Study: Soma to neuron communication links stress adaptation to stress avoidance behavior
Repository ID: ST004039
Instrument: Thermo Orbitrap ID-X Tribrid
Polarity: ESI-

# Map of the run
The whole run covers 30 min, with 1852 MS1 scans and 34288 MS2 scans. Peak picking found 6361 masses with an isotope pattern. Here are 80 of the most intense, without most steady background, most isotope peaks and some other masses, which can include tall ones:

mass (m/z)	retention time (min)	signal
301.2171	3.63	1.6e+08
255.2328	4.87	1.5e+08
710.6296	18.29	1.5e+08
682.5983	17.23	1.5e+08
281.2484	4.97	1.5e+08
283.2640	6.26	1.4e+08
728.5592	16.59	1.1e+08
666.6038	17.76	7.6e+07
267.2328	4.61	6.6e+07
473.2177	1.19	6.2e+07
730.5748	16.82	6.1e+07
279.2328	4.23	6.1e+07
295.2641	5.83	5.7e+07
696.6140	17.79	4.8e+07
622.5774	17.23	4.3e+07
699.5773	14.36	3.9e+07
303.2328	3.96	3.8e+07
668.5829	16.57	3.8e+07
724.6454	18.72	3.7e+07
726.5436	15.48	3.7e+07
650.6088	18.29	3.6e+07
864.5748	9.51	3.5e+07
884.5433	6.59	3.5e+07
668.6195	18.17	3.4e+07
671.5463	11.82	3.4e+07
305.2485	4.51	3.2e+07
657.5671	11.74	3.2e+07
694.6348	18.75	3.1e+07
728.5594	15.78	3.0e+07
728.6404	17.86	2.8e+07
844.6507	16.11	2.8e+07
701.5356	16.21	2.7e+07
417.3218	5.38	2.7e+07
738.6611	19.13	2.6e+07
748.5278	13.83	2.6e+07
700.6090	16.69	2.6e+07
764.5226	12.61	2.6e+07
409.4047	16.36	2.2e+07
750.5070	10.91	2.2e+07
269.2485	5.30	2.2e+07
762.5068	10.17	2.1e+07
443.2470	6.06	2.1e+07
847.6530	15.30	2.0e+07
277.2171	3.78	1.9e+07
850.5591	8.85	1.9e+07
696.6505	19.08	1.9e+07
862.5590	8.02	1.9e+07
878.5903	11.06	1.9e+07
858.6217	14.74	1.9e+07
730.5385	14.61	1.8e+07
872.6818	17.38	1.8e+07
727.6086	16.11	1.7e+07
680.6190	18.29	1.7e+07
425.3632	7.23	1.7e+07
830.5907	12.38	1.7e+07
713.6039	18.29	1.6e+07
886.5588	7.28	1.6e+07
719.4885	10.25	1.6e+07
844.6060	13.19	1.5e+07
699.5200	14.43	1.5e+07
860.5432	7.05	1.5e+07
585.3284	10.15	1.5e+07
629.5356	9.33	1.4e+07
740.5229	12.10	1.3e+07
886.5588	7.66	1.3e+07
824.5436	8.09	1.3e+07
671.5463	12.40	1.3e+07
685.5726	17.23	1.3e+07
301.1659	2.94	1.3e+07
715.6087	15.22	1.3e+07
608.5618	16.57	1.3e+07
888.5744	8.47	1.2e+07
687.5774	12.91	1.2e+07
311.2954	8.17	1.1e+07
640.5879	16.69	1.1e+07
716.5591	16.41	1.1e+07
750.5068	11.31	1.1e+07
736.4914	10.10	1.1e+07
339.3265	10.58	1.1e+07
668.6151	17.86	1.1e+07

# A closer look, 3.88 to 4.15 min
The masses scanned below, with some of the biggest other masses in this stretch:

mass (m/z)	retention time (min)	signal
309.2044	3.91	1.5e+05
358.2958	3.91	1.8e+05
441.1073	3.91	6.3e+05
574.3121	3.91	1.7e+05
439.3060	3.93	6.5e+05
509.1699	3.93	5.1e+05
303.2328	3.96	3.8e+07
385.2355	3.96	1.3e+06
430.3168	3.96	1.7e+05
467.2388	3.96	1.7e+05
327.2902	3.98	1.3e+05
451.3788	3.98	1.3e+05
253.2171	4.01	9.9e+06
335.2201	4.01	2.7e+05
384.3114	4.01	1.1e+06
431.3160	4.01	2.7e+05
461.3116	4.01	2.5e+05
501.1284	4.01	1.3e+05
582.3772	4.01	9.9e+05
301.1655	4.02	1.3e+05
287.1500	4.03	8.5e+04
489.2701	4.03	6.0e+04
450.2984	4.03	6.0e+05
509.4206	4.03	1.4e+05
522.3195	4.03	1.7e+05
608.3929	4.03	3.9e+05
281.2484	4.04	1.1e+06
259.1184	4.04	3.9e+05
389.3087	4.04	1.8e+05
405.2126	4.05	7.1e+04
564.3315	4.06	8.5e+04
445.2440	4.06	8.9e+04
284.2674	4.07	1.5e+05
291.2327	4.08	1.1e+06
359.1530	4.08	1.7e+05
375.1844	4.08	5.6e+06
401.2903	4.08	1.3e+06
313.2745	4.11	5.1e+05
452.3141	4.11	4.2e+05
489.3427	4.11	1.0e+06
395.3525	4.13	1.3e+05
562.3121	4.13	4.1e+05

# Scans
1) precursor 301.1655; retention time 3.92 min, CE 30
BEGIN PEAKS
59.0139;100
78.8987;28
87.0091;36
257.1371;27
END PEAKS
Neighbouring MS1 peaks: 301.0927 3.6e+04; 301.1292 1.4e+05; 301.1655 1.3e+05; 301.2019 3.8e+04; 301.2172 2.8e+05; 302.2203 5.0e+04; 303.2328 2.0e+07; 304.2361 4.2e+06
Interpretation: Ion formula C15H25O6-; adduct and structure open. (p = 0.96).
Peak formulas, by exact mass: 59.0139 C2H3O2-; 87.0091 C3H3O3-

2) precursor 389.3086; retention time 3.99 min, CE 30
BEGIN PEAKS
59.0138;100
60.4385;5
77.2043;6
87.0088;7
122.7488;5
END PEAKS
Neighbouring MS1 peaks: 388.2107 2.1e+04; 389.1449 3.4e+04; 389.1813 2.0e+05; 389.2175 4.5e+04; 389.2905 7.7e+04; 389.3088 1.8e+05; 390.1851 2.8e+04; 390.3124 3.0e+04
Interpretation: Ion formula probably C21H42NO5-. The selected precursor is its M+1 isotope peak. (p = 0.76) The spectrum may be mixed.

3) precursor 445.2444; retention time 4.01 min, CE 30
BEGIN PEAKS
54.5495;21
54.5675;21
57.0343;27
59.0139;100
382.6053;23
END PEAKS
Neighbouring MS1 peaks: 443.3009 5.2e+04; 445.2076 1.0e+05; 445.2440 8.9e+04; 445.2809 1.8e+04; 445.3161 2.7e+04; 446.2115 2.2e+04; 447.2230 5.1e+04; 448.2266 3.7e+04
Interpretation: Ion formula probably C22H37O9-. A better scan would help confirm this. (p = 0.83) The spectrum may be mixed.
Peak formulas, by exact mass: 57.0343 C3H5O-; 59.0139 C2H3O2-

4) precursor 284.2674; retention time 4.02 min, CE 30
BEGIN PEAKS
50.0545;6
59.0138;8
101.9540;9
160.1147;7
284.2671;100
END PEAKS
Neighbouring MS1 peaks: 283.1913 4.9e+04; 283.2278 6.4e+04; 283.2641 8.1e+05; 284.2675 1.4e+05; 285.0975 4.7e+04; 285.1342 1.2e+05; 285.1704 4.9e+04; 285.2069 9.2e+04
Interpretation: Ion formula probably C18H35O2-. The selected precursor is its M+1 isotope peak.

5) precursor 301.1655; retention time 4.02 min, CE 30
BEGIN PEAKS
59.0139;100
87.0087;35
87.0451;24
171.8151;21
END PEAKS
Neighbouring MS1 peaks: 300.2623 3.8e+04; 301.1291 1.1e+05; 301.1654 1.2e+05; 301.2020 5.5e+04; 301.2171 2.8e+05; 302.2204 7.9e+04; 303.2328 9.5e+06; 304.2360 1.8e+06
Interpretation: Ion formula C15H25O6-; adduct and structure open. (p = 0.97).
Peak formulas, by exact mass: 59.0139 C2H3O2-; 87.0087 C3H3O3-; 87.0451 C4H7O2-

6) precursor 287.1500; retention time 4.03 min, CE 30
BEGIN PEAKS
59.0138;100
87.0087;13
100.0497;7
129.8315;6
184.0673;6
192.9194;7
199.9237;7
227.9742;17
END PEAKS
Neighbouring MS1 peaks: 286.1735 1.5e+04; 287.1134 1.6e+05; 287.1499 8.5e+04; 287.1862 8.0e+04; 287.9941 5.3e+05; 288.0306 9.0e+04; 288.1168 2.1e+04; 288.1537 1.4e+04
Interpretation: Ion formula probably C14H23O6-. This ion alone may not settle the call. (p = 0.84) The spectrum may be mixed.
Peak formulas, by exact mass: 59.0138 C2H3O2-; 87.0087 C3H3O3-

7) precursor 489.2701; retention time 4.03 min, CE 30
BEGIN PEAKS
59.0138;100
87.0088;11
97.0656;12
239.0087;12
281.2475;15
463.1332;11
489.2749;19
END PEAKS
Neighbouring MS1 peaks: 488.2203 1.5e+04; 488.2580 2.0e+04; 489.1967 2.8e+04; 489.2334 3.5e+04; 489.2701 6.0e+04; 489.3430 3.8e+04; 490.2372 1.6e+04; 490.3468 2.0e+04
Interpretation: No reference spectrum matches. No confident formula. The spectrum may be mixed.

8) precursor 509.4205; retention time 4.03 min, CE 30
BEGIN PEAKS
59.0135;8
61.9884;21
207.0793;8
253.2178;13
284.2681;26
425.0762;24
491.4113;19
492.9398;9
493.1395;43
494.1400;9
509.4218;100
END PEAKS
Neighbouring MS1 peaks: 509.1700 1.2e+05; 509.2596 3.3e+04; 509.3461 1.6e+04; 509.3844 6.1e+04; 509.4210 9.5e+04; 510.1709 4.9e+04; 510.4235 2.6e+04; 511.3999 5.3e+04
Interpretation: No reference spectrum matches. No confident formula. Precursor loses H2O to 491.4113. The spectrum may be mixed.

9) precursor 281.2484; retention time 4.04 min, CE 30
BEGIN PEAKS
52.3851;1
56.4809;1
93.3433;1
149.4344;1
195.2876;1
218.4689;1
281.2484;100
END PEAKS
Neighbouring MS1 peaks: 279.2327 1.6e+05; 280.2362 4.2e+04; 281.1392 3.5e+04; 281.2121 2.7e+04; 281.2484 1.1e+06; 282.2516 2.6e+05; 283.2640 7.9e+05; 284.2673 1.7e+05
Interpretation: Ion formula probably C18H33O2-. A better scan would help confirm this.

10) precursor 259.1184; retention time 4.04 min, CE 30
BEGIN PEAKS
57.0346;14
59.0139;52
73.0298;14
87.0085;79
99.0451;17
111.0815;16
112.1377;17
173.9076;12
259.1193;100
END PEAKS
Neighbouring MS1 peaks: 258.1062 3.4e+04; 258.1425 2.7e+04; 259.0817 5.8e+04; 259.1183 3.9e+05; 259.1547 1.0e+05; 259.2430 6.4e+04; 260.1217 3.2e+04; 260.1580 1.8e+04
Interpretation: Ion formula C12H19O6-; adduct and structure open. (p = 1.00).
Peak formulas, by exact mass: 57.0346 C3H5O-; 59.0139 C2H3O2-; 73.0298 C3H5O2-; 87.0085 C3H3O3-; 99.0451 C5H7O2-; 111.0815 C7H11O-; 259.1193 C12H19O6- precursor

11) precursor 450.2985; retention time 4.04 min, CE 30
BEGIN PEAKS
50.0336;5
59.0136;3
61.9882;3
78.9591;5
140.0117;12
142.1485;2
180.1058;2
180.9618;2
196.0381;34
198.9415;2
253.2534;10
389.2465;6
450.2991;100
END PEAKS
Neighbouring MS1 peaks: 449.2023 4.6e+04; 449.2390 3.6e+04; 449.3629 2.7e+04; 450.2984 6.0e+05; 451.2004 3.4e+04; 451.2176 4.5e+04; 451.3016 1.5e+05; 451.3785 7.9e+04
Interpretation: Ion formula C22H45NO6P-; adduct and structure open. (p = 1.00). Class: Glycerophospholipids.
Peak formulas, by exact mass: 59.0136 C2H3O2-; 78.9591 O3P-; 140.0117 C2H7NO4P-; 196.0381 C5H11NO5P-; 253.2534 C17H33O-; 389.2465 C20H38O5P- loss of C2H7NO; 450.2991 C22H45NO6P- precursor

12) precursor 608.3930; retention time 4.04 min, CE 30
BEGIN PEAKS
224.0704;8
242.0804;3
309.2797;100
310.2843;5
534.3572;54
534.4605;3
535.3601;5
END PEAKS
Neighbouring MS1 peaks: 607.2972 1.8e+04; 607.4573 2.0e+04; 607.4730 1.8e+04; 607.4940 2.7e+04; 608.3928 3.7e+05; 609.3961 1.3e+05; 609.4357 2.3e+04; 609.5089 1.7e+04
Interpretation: A weak lead: LPC 20:1 or its isomer PC O-20:1, C28H56NO7P, [M+CH3COO]-. (p = 0.65).
Peak formulas, by exact mass: 309.2797 C20H37O2-; 534.3572 C27H53NO7P- loss of C3H6O2

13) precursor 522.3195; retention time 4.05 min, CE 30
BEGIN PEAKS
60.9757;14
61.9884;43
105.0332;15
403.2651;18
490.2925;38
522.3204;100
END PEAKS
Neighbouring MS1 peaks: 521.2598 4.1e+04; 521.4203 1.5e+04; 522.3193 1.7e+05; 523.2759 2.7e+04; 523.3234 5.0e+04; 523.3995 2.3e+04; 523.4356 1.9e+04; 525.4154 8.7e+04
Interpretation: Ion formula probably C25H49NO8P-. A better scan would help confirm this. (p = 0.83).
Peak formulas, by exact mass: 490.2925 C24H45NO7P- loss of CH4O; 522.3204 C25H49NO8P- precursor

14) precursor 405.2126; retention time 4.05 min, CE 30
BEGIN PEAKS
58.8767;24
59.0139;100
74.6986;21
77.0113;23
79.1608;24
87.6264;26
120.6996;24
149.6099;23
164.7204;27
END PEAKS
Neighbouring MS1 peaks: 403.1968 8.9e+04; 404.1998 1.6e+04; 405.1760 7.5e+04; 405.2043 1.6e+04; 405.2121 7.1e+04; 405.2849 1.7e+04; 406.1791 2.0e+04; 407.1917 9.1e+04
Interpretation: Ion formula probably C19H33O9-. A better scan would help confirm this. Some main peaks are unassigned, so the spectrum may be mixed. The spectrum may be mixed.

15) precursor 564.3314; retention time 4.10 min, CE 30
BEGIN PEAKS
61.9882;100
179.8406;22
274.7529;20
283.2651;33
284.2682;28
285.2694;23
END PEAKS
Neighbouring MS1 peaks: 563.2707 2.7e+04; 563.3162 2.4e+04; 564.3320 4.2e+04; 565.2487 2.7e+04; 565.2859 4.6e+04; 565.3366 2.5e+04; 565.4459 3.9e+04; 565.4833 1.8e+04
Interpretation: Ion formula C27H51NO9P-; adduct and structure open. (p = 0.97). Class: Glycerophospholipids. A better scan would help confirm this.
Peak formulas, by exact mass: 283.2651 C18H35O2-

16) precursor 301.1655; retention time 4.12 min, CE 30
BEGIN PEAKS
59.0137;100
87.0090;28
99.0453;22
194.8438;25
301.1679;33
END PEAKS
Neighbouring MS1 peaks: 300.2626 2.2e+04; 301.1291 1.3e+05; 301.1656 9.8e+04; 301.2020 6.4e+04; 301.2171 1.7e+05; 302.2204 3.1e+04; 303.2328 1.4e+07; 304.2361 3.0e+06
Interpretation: Ion formula C15H25O6-; adduct and structure open. (p = 0.99).
Peak formulas, by exact mass: 59.0137 C2H3O2-; 87.0090 C3H3O3-; 99.0453 C5H7O2-; 301.1679 C15H25O6- precursor

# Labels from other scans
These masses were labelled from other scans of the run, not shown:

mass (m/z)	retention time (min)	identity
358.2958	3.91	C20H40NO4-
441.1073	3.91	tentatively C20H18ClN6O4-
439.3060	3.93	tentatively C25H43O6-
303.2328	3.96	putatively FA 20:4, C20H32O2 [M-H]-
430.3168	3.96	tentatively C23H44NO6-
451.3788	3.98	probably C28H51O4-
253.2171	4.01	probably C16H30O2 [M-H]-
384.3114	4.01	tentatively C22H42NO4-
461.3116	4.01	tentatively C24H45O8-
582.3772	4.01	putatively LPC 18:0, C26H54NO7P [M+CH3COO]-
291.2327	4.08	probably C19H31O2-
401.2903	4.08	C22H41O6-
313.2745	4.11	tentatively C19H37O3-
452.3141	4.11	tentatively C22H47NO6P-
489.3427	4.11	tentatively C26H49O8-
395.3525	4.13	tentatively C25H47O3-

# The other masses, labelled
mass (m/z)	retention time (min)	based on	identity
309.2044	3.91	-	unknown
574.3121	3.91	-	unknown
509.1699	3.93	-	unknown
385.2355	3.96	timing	probably [M-H+CH3COONa]- of the molecule that gives 303.2328 (putatively FA 20:4)
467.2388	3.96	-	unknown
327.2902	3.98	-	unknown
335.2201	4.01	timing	probably [M-H+CH3COONa]- of the molecule that gives 253.2171 (C16H30O2)
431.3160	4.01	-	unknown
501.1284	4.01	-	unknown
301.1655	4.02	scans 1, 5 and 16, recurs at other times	C15H25O6- (perhaps background, or a peak's tail)
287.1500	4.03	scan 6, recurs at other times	tentatively C14H23O6- (the spectrum may be mixed) (perhaps background, or a peak's tail)
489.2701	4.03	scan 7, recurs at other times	unknown (perhaps background, or a peak's tail)
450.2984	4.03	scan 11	C22H45NO6P-
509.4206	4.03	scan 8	unknown
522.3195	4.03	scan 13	tentatively C25H49NO8P-
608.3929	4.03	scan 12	tentatively LPC 20:1 or its isomer PC O-20:1, C28H56NO7P [M+CH3COO]-
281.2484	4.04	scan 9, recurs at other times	tentatively C18H33O2- (perhaps background, or a peak's tail)
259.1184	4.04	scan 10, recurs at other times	C12H19O6- (perhaps background, or a peak's tail)
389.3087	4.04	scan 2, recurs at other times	perhaps an isotope peak of C21H42NO5- (perhaps background, or a peak's tail)
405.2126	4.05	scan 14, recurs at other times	tentatively C19H33O9- (the spectrum may be mixed) (perhaps background, or a peak's tail)
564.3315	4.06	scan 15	probably C27H51NO9P-
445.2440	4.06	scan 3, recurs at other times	tentatively C22H37O9- (the spectrum may be mixed) (perhaps background, or a peak's tail)
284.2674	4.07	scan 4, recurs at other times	perhaps an isotope peak of C18H35O2- (perhaps background, or a peak's tail)
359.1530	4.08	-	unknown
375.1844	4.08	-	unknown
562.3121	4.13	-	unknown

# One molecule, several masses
- At 3.96 min, 2 masses probably come from one molecule, putatively FA 20:4 (C20H32O2): 303.2328 [M-H]- and 385.2355 [M-H+CH3COONa]-.
- At 4.01 min, 2 masses probably come from one molecule, C16H30O2: 253.2171 [M-H]- and 335.2201 [M-H+CH3COONa]-.